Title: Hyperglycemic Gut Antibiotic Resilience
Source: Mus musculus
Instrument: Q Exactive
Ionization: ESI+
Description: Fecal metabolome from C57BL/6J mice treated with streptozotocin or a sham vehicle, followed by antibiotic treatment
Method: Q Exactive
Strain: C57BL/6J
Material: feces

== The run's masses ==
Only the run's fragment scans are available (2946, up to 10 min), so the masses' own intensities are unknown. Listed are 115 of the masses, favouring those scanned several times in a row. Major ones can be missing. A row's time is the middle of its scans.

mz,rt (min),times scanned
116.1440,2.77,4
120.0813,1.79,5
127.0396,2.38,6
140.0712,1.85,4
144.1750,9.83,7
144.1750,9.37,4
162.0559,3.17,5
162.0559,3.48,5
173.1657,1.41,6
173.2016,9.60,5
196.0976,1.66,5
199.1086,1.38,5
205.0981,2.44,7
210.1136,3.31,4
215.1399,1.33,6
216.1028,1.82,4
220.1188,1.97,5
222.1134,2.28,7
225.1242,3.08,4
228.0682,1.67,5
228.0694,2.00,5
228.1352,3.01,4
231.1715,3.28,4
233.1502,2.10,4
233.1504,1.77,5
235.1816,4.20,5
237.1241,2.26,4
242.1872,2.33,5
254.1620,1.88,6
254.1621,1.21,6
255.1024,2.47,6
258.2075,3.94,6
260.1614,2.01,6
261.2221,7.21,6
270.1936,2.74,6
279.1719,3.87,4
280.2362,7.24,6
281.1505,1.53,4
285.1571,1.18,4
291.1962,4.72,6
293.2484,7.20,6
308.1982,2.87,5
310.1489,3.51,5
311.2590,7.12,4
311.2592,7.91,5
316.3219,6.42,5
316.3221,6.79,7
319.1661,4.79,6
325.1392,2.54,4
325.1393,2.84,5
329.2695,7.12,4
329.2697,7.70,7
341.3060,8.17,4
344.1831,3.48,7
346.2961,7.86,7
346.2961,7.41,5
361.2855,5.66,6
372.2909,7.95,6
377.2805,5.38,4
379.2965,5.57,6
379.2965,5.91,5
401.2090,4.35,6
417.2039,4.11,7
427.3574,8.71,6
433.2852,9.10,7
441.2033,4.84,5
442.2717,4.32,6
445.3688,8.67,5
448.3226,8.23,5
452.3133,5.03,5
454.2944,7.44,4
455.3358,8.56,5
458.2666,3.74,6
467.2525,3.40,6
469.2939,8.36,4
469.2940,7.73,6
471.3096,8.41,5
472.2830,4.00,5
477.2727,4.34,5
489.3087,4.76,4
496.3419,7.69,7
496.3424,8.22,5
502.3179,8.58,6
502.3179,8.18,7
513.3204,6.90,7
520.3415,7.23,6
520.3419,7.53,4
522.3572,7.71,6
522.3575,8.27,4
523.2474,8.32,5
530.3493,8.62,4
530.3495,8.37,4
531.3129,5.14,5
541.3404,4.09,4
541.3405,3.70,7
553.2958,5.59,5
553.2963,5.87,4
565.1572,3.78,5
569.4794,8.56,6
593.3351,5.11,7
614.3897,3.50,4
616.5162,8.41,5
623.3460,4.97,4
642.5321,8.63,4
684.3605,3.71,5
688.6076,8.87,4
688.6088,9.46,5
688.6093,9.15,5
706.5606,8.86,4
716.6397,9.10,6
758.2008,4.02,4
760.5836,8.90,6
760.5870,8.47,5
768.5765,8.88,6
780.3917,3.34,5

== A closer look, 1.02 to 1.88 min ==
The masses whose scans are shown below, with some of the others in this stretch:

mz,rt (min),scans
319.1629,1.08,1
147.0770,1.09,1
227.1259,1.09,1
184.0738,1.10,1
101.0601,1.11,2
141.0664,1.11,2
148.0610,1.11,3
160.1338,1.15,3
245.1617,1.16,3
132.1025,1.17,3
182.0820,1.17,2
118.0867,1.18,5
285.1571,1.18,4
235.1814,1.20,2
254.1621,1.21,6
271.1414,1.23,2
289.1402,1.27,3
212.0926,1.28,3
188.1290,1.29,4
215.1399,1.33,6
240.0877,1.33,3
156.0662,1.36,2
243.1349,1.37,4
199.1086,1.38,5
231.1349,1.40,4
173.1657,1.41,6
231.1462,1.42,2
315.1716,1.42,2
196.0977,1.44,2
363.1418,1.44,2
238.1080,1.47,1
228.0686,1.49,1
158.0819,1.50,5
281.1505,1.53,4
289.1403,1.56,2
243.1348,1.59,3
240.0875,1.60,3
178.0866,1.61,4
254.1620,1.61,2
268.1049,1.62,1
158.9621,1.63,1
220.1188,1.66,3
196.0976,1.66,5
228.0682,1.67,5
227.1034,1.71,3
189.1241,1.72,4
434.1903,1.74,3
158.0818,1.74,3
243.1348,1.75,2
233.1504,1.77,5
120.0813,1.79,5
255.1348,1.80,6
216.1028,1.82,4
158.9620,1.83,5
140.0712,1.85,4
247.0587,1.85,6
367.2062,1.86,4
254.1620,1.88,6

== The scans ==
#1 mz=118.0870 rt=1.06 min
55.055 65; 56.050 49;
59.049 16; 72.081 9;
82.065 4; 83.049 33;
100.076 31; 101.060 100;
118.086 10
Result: Tentative: 5-aminopentanoate (C5H11NO2, [M+H]+), NCCCCC(=O)O, or a close isomer. The isomer 3-Amino-2,2-dimethylpropanoic acid (CC(C)(CN)C(=O)O) fits about as well. Belongs to Carboxylic acids and derivatives.
Fragment ions: 55.055: C4H7+; 56.050: C3H6N+; 59.049: C3H7O+; 72.081: C4H10N+; 82.065: C5H8N+; 83.049: C5H7O+; 100.076: C5H10NO+; 101.060: C5H9O2+; 118.086: C5H12NO2+ precursor

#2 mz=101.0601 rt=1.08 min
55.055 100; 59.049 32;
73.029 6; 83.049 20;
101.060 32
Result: Comes out with scan 1, and together they fit one molecule, C5H11NO2, as [M+H]+ there and [M+H-NH3]+ here. That would make the ion C5H9O2+.
Fragment ions: 55.055: C4H7+; 59.049: C3H7O+; 73.029: C3H5O2+; 83.049: C5H7O+; 101.060: C5H9O2+ precursor

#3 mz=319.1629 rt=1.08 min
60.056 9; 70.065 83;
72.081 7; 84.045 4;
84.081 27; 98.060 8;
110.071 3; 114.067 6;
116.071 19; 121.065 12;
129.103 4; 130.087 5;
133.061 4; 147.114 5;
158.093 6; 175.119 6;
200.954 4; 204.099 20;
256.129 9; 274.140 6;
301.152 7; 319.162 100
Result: Likely formula C12H22N4O6 ([M+H]+, ion C12H23N4O6+). (p = 0.80).
Fragment ions: 70.065: C4H8N+; 72.081: C4H10N+; 84.045: C4H6NO+; 84.081: C5H10N+; 98.060: C5H8NO+; 110.071: C5H8N3+; 114.067: C4H8N3O+; 116.071: C5H10NO2+; 121.065: C8H9O+; 129.103: C6H13N2O+; 130.087: C6H12NO2+; 133.061: C4H9N2O3+; 147.114: C6H15N2O2+; 158.093: C6H12N3O2+; 175.119: C6H15N4O2+; 204.099: C7H14N3O4+; 256.129: C11H18N3O4+; 274.140: C11H20N3O5+; 301.152: C12H21N4O5+; 319.162: C12H23N4O6+ precursor

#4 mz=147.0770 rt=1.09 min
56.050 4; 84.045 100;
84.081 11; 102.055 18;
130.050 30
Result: [M+H]+, C5H10N2O3, N=C(O)CCC(N)C(=O)O, Glutamine [level 2]. (Organic acids and derivatives > Carboxylic acids and derivatives).
Fragment ions: 56.050: C3H6N+; 84.045: C4H6NO+; 102.055: C4H8NO2+; 130.050: C5H8NO3+

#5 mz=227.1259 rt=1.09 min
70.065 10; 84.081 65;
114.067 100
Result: Tentatively Creatinine, CN1CC(=O)NC1=N (C4H7N3O, [2M+H]+). This ion alone may not settle the call. (p = 0.54).
Fragment ions: 70.065: C4H8N+; 84.081: C5H10N+; 114.067: C4H8N3O+

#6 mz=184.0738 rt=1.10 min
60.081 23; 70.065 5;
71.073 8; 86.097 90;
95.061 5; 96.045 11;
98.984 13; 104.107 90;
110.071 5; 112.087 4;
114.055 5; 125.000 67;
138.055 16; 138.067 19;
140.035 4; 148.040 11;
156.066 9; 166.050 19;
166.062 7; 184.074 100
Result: Formula C5H15NO4P, ion [M]+. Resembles Phosphocholine (C(C[N+](C)(C)C)OP(=O)(O)O) but not peak for peak; possibly an isomer. Compound class: Organic nitrogen compounds > Organonitrogen compounds.
Fragment ions: 60.081: C3H10N+; 86.097: C5H12N+; 98.984: H4O4P+; 104.107: C5H14NO+; 125.000: C2H6O4P+; 184.074: C5H15NO4P+ precursor

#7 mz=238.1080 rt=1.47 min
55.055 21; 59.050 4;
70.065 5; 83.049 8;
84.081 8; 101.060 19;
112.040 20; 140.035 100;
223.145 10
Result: Likely formula C12H15NO4 ([M+H]+, ion C12H16NO4+). (p = 0.86).
Fragment ions: 55.055: C4H7+; 59.050: C3H7O+; 70.065: C4H8N+; 83.049: C5H7O+; 84.081: C5H10N+; 101.060: C5H9O2+; 112.040: C5H6NO2+; 140.035: C6H6NO3+

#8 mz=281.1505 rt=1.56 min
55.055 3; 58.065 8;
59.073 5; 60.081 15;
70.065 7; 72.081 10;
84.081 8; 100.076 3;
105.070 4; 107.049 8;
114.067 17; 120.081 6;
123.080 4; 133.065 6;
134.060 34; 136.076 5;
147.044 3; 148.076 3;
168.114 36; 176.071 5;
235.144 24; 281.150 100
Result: Best ion formula, uncertain: C14H21N2O4+. (p = 0.85).
Fragment ions: 55.055: C4H7+; 58.065: C3H8N+; 60.081: C3H10N+; 70.065: C4H8N+; 72.081: C4H10N+; 84.081: C5H10N+; 100.076: C5H10NO+; 105.070: C8H9+; 107.049: C7H7O+; 120.081: C8H10N+; 133.065: C9H9O+; 134.060: C8H8NO+; 136.076: C8H10NO+; 147.044: C9H7O2+; 148.076: C9H10NO+; 176.071: C10H10NO2+; 235.144: C13H19N2O2+; 281.150: C14H21N2O4+ precursor

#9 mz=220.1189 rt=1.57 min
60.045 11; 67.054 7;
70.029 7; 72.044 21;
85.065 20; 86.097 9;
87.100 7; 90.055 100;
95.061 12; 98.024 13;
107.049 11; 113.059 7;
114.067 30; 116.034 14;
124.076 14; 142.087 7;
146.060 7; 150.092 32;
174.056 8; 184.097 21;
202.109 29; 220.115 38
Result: Tentatively pantothenic acid, CC(C)(CO)C(O)C(=O)NCCC(=O)O (C9H17NO5, [M+H]+). (p = 0.58).
Candidates for C9H17NO5 [M+H]+, with the chance of each: 58% pantothenic acid, CC(C)(CO)C(O)C(=O)NCCC(=O)O; 7% 3-[(2,4-dihydroxy-4-methylpentanoyl)amino]propanoic acid, CC(C)(O)CC(O)C(=O)NCCC(=O)O; 35% other
Fragment ions: 60.045: C2H6NO+; 67.054: C5H7+; 70.029: C3H4NO+; 72.044: C3H6NO+; 85.065: C5H9O+; 86.097: C5H12N+; 90.055: C3H8NO2+; 98.024: C4H4NO2+; 107.049: C7H7O+; 113.059: C6H9O2+; 116.034: C4H6NO3+; 124.076: C7H10NO+; 142.087: C7H12NO2+; 184.097: C9H14NO3+

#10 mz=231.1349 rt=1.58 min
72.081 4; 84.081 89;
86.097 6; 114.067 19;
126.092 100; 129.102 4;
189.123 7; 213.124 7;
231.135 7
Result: [M+H]+ of C10H18N2O4, probably N,N'-Diacetyl-lysine, CC(=O)NCCCCC(NC(C)=O)C(=O)O. (p = 0.77). Likely class: Carboxylic acids and derivatives.
Candidates for C10H18N2O4 [M+H]+, with the chance of each: 77% N,N'-Diacetyl-lysine, CC(=O)NCCCCC(NC(C)=O)C(=O)O; 23% other
Fragment ions: 72.081: C4H10N+; 84.081: C5H10N+; 86.097: C5H12N+; 126.092: C7H12NO+; 129.102: C6H13N2O+; 189.123: C8H17N2O3+; 213.124: C10H17N2O3+; 231.135: C10H19N2O4+ precursor

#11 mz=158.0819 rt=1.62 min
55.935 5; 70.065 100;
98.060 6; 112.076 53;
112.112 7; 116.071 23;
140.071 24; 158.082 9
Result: [M+H]+ of C7H11NO3, probably N-acetylproline, CC(=O)N1CCCC1C(=O)O. (p = 0.84). Likely class: Carboxylic acids and derivatives.
Candidates for C7H11NO3 [M+H]+, with the chance of each: 84% N-acetylproline, CC(=O)N1CCCC1C(=O)O; 16% other
Fragment ions: 70.065: C4H8N+ pyrrolinium (proline/pyrrolidine immonium); 98.060: C5H8NO+; 112.076: C6H10NO+; 116.071: C5H10NO2+; 140.071: C7H10NO2+; 158.082: C7H12NO3+ precursor

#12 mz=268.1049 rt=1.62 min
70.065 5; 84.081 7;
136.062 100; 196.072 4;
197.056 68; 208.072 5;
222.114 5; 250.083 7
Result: Tentatively Adenosine, Nc1ncnc2c1ncn2C1OC(CO)C(O)C1O (C10H13N5O4, [M+H]+). (p = 0.66). Likely class: Purine nucleosides.
Candidates for C10H13N5O4 [M+H]+, with the chance of each: 66% Adenosine, Nc1ncnc2c1ncn2C1OC(CO)C(O)C1O; 34% other
Fragment ions: 70.065: C4H8N+; 84.081: C5H10N+; 136.062: C5H6N5+; 196.072: C8H10N3O3+; 197.056: C8H9N2O4+; 208.072: C9H10N3O3+

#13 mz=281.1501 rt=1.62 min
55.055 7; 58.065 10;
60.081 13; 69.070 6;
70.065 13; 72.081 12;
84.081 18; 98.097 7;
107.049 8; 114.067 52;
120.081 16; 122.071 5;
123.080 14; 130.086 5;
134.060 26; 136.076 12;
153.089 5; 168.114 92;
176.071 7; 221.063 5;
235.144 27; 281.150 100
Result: Best ion formula, uncertain: C14H21N2O4+. A better scan would help confirm this.

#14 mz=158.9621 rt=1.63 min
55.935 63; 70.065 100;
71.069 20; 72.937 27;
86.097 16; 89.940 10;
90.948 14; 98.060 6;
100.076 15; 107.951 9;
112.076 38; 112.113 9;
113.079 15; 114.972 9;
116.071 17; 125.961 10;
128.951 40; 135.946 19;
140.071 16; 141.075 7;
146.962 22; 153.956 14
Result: Likely salt cluster ion. (p = 0.97)

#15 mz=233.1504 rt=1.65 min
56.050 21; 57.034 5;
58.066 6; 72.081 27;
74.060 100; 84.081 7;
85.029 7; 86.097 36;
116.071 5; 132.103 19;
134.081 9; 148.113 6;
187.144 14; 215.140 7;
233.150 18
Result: Likely formula C10H20N2O4 ([M+H]+, ion C10H21N2O4+). (p = 0.96). Likely class: Carboxylic acids and derivatives.
Fragment ions: 56.050: C3H6N+; 57.034: C3H5O+; 58.066: C3H8N+; 72.081: C4H10N+; 74.060: C3H8NO+; 84.081: C5H10N+; 85.029: C4H5O2+; 86.097: C5H12N+; 116.071: C5H10NO2+; 132.103: C6H14NO2+; 134.081: C5H12NO3+; 187.144: C9H19N2O2+; 215.140: C10H19N2O3+; 233.150: C10H21N2O4+ precursor

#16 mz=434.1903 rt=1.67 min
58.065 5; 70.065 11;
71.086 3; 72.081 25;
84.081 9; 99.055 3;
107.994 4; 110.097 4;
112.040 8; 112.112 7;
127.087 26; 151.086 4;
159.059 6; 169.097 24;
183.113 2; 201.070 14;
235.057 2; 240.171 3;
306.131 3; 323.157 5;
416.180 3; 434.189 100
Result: Likely formula C17H31N5O4S2 ([M+H]+, ion C17H32N5O4S2+). (p = 0.85). Likely class: Carboxylic acids and derivatives.
Fragment ions: 58.065: C3H8N+; 70.065: C4H8N+; 71.086: C5H11+; 72.081: C4H10N+; 84.081: C5H10N+; 99.055: C4H7N2O+; 107.994: C2H6NS2+; 110.097: C7H12N+; 112.040: C5H6NO2+; 112.112: C7H14N+; 127.087: C6H11N2O+; 151.086: C8H11N2O+; 159.059: C6H11N2OS+; 169.097: C8H13N2O2+; 183.113: C9H15N2O2+; 240.171: C12H22N3O2+; 306.131: C12H24N3O2S2+; 323.157: C12H27N4O2S2+; 416.180: C17H30N5O3S2+; 434.189: C17H32N5O4S2+ precursor

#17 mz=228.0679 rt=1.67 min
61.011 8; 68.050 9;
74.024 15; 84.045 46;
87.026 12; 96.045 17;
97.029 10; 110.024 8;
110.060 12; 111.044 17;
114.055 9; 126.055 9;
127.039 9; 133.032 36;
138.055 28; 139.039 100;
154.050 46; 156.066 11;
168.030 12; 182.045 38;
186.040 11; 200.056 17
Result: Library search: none. No confident formula. Small ions: 156.066 C7H10NO3+, 154.050 C7H8NO3+, 139.039 C7H7O3+, 138.055 C7H8NO2+, 127.039 C6H7O3+, 126.055 C6H8NO2+, 114.055 C5H8NO2+, 111.044 C6H7O2+, 110.060 C6H8NO+, 110.024 C5H4NO2+, 97.029 C5H5O2+, 96.045 C5H6NO+, 84.045 C4H6NO+, 74.024 C2H4NO2+, 68.050 C4H6N+.

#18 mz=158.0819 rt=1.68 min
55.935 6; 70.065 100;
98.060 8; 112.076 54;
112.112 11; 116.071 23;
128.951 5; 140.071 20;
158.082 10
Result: [M+H]+ of C7H11NO3, probably N-acetylproline, CC(=O)N1CCCC1C(=O)O. (p = 0.84). Likely class: Carboxylic acids and derivatives.
Candidates for C7H11NO3 [M+H]+, with the chance of each: 84% N-acetylproline, CC(=O)N1CCCC1C(=O)O; 16% other
Fragment ions: 70.065: C4H8N+ pyrrolinium (proline/pyrrolidine immonium); 98.060: C5H8NO+; 112.076: C6H10NO+; 116.071: C5H10NO2+; 140.071: C7H10NO2+; 158.082: C7H12NO3+ precursor

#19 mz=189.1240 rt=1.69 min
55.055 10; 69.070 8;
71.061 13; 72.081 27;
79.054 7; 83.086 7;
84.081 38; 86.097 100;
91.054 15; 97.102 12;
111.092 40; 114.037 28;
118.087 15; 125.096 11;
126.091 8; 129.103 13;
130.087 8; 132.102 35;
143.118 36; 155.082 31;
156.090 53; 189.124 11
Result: Likely formula C8H16N2O3 ([M+H]+, ion C8H17N2O3+). (p = 0.83). Likely class: Carboxylic acids and derivatives. A better scan would help confirm this.
Candidates for C8H16N2O3 [M+H]+, with the chance of each: 17% Gly-Ile, CCC(C)C(NC(=O)CN)C(=O)O; 4% Gly-Leu, CC(C)CC(NC(=O)CN)C(=O)O; 79% other
Fragment ions: 55.055: C4H7+; 69.070: C5H9+; 71.061: C3H7N2+; 72.081: C4H10N+; 79.054: C6H7+; 83.086: C6H11+; 84.081: C5H10N+; 86.097: C5H12N+; 91.054: C7H7+; 97.102: C7H13+; 111.092: C6H11N2+; 118.087: C5H12NO2+; 126.091: C7H12NO+; 129.103: C6H13N2O+; 130.087: C6H12NO2+; 132.102: C6H14NO2+; 143.118: C7H15N2O+; 155.082: C7H11N2O2+; 189.124: C8H17N2O3+ precursor

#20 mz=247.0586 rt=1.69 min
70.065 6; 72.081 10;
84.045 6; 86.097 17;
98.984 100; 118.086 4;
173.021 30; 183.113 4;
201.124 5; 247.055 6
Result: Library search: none. No confident formula. Small ions: 86.097 C5H12N+, 84.045 C4H6NO+, 72.081 C4H10N+, 70.065 C4H8N+.

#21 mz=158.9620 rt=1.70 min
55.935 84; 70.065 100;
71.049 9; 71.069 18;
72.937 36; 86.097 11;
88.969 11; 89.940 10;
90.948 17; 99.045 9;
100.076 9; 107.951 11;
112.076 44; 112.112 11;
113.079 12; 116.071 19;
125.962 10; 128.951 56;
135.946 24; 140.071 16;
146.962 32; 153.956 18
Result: Likely salt cluster ion. (p = 0.97)

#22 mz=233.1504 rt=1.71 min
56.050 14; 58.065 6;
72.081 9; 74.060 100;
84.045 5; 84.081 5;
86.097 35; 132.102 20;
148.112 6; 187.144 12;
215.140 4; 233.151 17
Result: Likely formula C10H20N2O4 ([M+H]+, ion C10H21N2O4+). (p = 0.98). Likely class: Carboxylic acids and derivatives.
Fragment ions: 56.050: C3H6N+; 58.065: C3H8N+; 72.081: C4H10N+; 74.060: C3H8NO+; 84.045: C4H6NO+; 84.081: C5H10N+; 86.097: C5H12N+; 132.102: C6H14NO2+; 187.144: C9H19N2O2+; 215.140: C10H19N2O3+; 233.151: C10H21N2O4+ precursor

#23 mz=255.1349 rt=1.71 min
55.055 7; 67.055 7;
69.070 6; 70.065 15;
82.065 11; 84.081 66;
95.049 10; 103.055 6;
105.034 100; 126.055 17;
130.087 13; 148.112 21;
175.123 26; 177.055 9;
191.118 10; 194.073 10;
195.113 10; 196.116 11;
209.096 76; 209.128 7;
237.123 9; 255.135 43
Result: Likely formula C12H18N2O4 ([M+H]+, ion C12H19N2O4+). (p = 0.74).
Fragment ions: 55.055: C4H7+; 67.055: C5H7+; 69.070: C5H9+; 70.065: C4H8N+; 82.065: C5H8N+; 84.081: C5H10N+; 95.049: C6H7O+; 103.055: C8H7+; 105.034: C7H5O+; 126.055: C6H8NO2+; 130.087: C6H12NO2+; 148.112: C10H14N+; 175.123: C11H15N2+; 177.055: C10H9O3+; 191.118: C11H15N2O+; 195.113: C10H15N2O2+; 209.128: C11H17N2O2+; 237.123: C12H17N2O3+; 255.135: C12H19N2O4+ precursor

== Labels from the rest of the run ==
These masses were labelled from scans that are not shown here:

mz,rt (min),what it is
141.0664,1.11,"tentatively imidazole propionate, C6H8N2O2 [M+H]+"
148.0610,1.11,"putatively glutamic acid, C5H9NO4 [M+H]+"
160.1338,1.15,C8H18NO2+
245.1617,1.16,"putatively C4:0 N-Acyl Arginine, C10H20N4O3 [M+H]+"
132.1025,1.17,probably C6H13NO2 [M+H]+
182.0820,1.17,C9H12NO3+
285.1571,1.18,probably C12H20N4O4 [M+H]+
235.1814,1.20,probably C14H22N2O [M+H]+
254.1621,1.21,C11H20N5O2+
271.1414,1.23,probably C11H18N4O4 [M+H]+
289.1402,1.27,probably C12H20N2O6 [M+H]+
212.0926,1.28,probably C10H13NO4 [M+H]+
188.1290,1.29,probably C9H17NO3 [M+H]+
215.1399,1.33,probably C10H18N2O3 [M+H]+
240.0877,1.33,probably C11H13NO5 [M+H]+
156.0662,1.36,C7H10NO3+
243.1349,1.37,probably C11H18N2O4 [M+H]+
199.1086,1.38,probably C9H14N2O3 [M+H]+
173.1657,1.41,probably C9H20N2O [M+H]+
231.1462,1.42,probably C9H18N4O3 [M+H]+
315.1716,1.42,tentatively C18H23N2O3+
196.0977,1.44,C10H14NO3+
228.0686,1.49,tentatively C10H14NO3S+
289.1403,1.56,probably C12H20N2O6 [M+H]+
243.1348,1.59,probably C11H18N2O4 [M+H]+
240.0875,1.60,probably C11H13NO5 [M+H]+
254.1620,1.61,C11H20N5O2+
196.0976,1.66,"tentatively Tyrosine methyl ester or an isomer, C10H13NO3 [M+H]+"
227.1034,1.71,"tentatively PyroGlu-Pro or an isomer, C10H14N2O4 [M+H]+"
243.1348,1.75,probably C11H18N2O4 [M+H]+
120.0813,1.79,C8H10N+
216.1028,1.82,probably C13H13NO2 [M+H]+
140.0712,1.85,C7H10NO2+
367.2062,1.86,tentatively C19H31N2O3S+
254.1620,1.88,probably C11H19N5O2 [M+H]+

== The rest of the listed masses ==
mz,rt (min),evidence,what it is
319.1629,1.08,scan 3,probably C12H22N4O6 [M+H]+
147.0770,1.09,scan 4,"putatively Glutamine, C5H10N2O3 [M+H]+"
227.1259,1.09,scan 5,"tentatively Creatinine, C4H7N3O [2M+H]+"
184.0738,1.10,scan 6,"tentatively Phosphocholine or an isomer, C5H15NO4P [M]+"
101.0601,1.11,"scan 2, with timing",probably [M+H-NH3]+ of the molecule that gives 118.0867 (tentatively 5-aminopentanoate or an isomer)
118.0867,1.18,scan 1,"tentatively 5-aminopentanoate or an isomer, C5H11NO2 [M+H]+"
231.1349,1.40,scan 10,"likely N,N'-Diacetyl-lysine, C10H18N2O4 [M+H]+"
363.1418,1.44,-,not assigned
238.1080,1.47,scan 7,probably C12H15NO4 [M+H]+
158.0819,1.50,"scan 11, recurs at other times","likely N-acetylproline, C7H11NO3 [M+H]+ (perhaps background, or a peak's tail)"
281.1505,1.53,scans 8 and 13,tentatively C14H21N2O4+
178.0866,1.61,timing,probably [M+H-H2O]+ of the molecule that gives 196.0976 (tentatively Tyrosine methyl ester or an isomer)
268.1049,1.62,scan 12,"tentatively Adenosine, C10H13N5O4 [M+H]+"
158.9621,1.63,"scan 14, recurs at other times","probably a salt cluster ion (perhaps background, or a peak's tail)"
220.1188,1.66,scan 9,"tentatively pantothenic acid, C9H17NO5 [M+H]+"
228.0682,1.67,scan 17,not assigned
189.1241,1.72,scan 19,probably C8H16N2O3 [M+H]+
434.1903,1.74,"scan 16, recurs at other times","probably C17H31N5O4S2 [M+H]+ (perhaps background, or a peak's tail)"
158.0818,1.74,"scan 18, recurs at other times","likely N-acetylproline, C7H11NO3 [M+H]+ (perhaps background, or a peak's tail)"
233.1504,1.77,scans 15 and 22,probably C10H20N2O4 [M+H]+
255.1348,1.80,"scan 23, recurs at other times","probably C12H18N2O4 [M+H]+ (perhaps background, or a peak's tail)"
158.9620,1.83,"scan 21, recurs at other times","probably a salt cluster ion (perhaps background, or a peak's tail)"
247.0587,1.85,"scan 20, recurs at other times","not assigned (perhaps background, or a peak's tail)"

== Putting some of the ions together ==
- At 1.18 min, 2 masses probably come from one molecule, tentatively 5-aminopentanoate or an isomer (C5H11NO2): 118.0867 [M+H]+ and 101.0601 [M+H-NH3]+.
- At 1.66 min, 2 masses probably come from one molecule, tentatively Tyrosine methyl ester or an isomer (C10H13NO3): 196.0976 [M+H]+ and 178.0866 [M+H-H2O]+.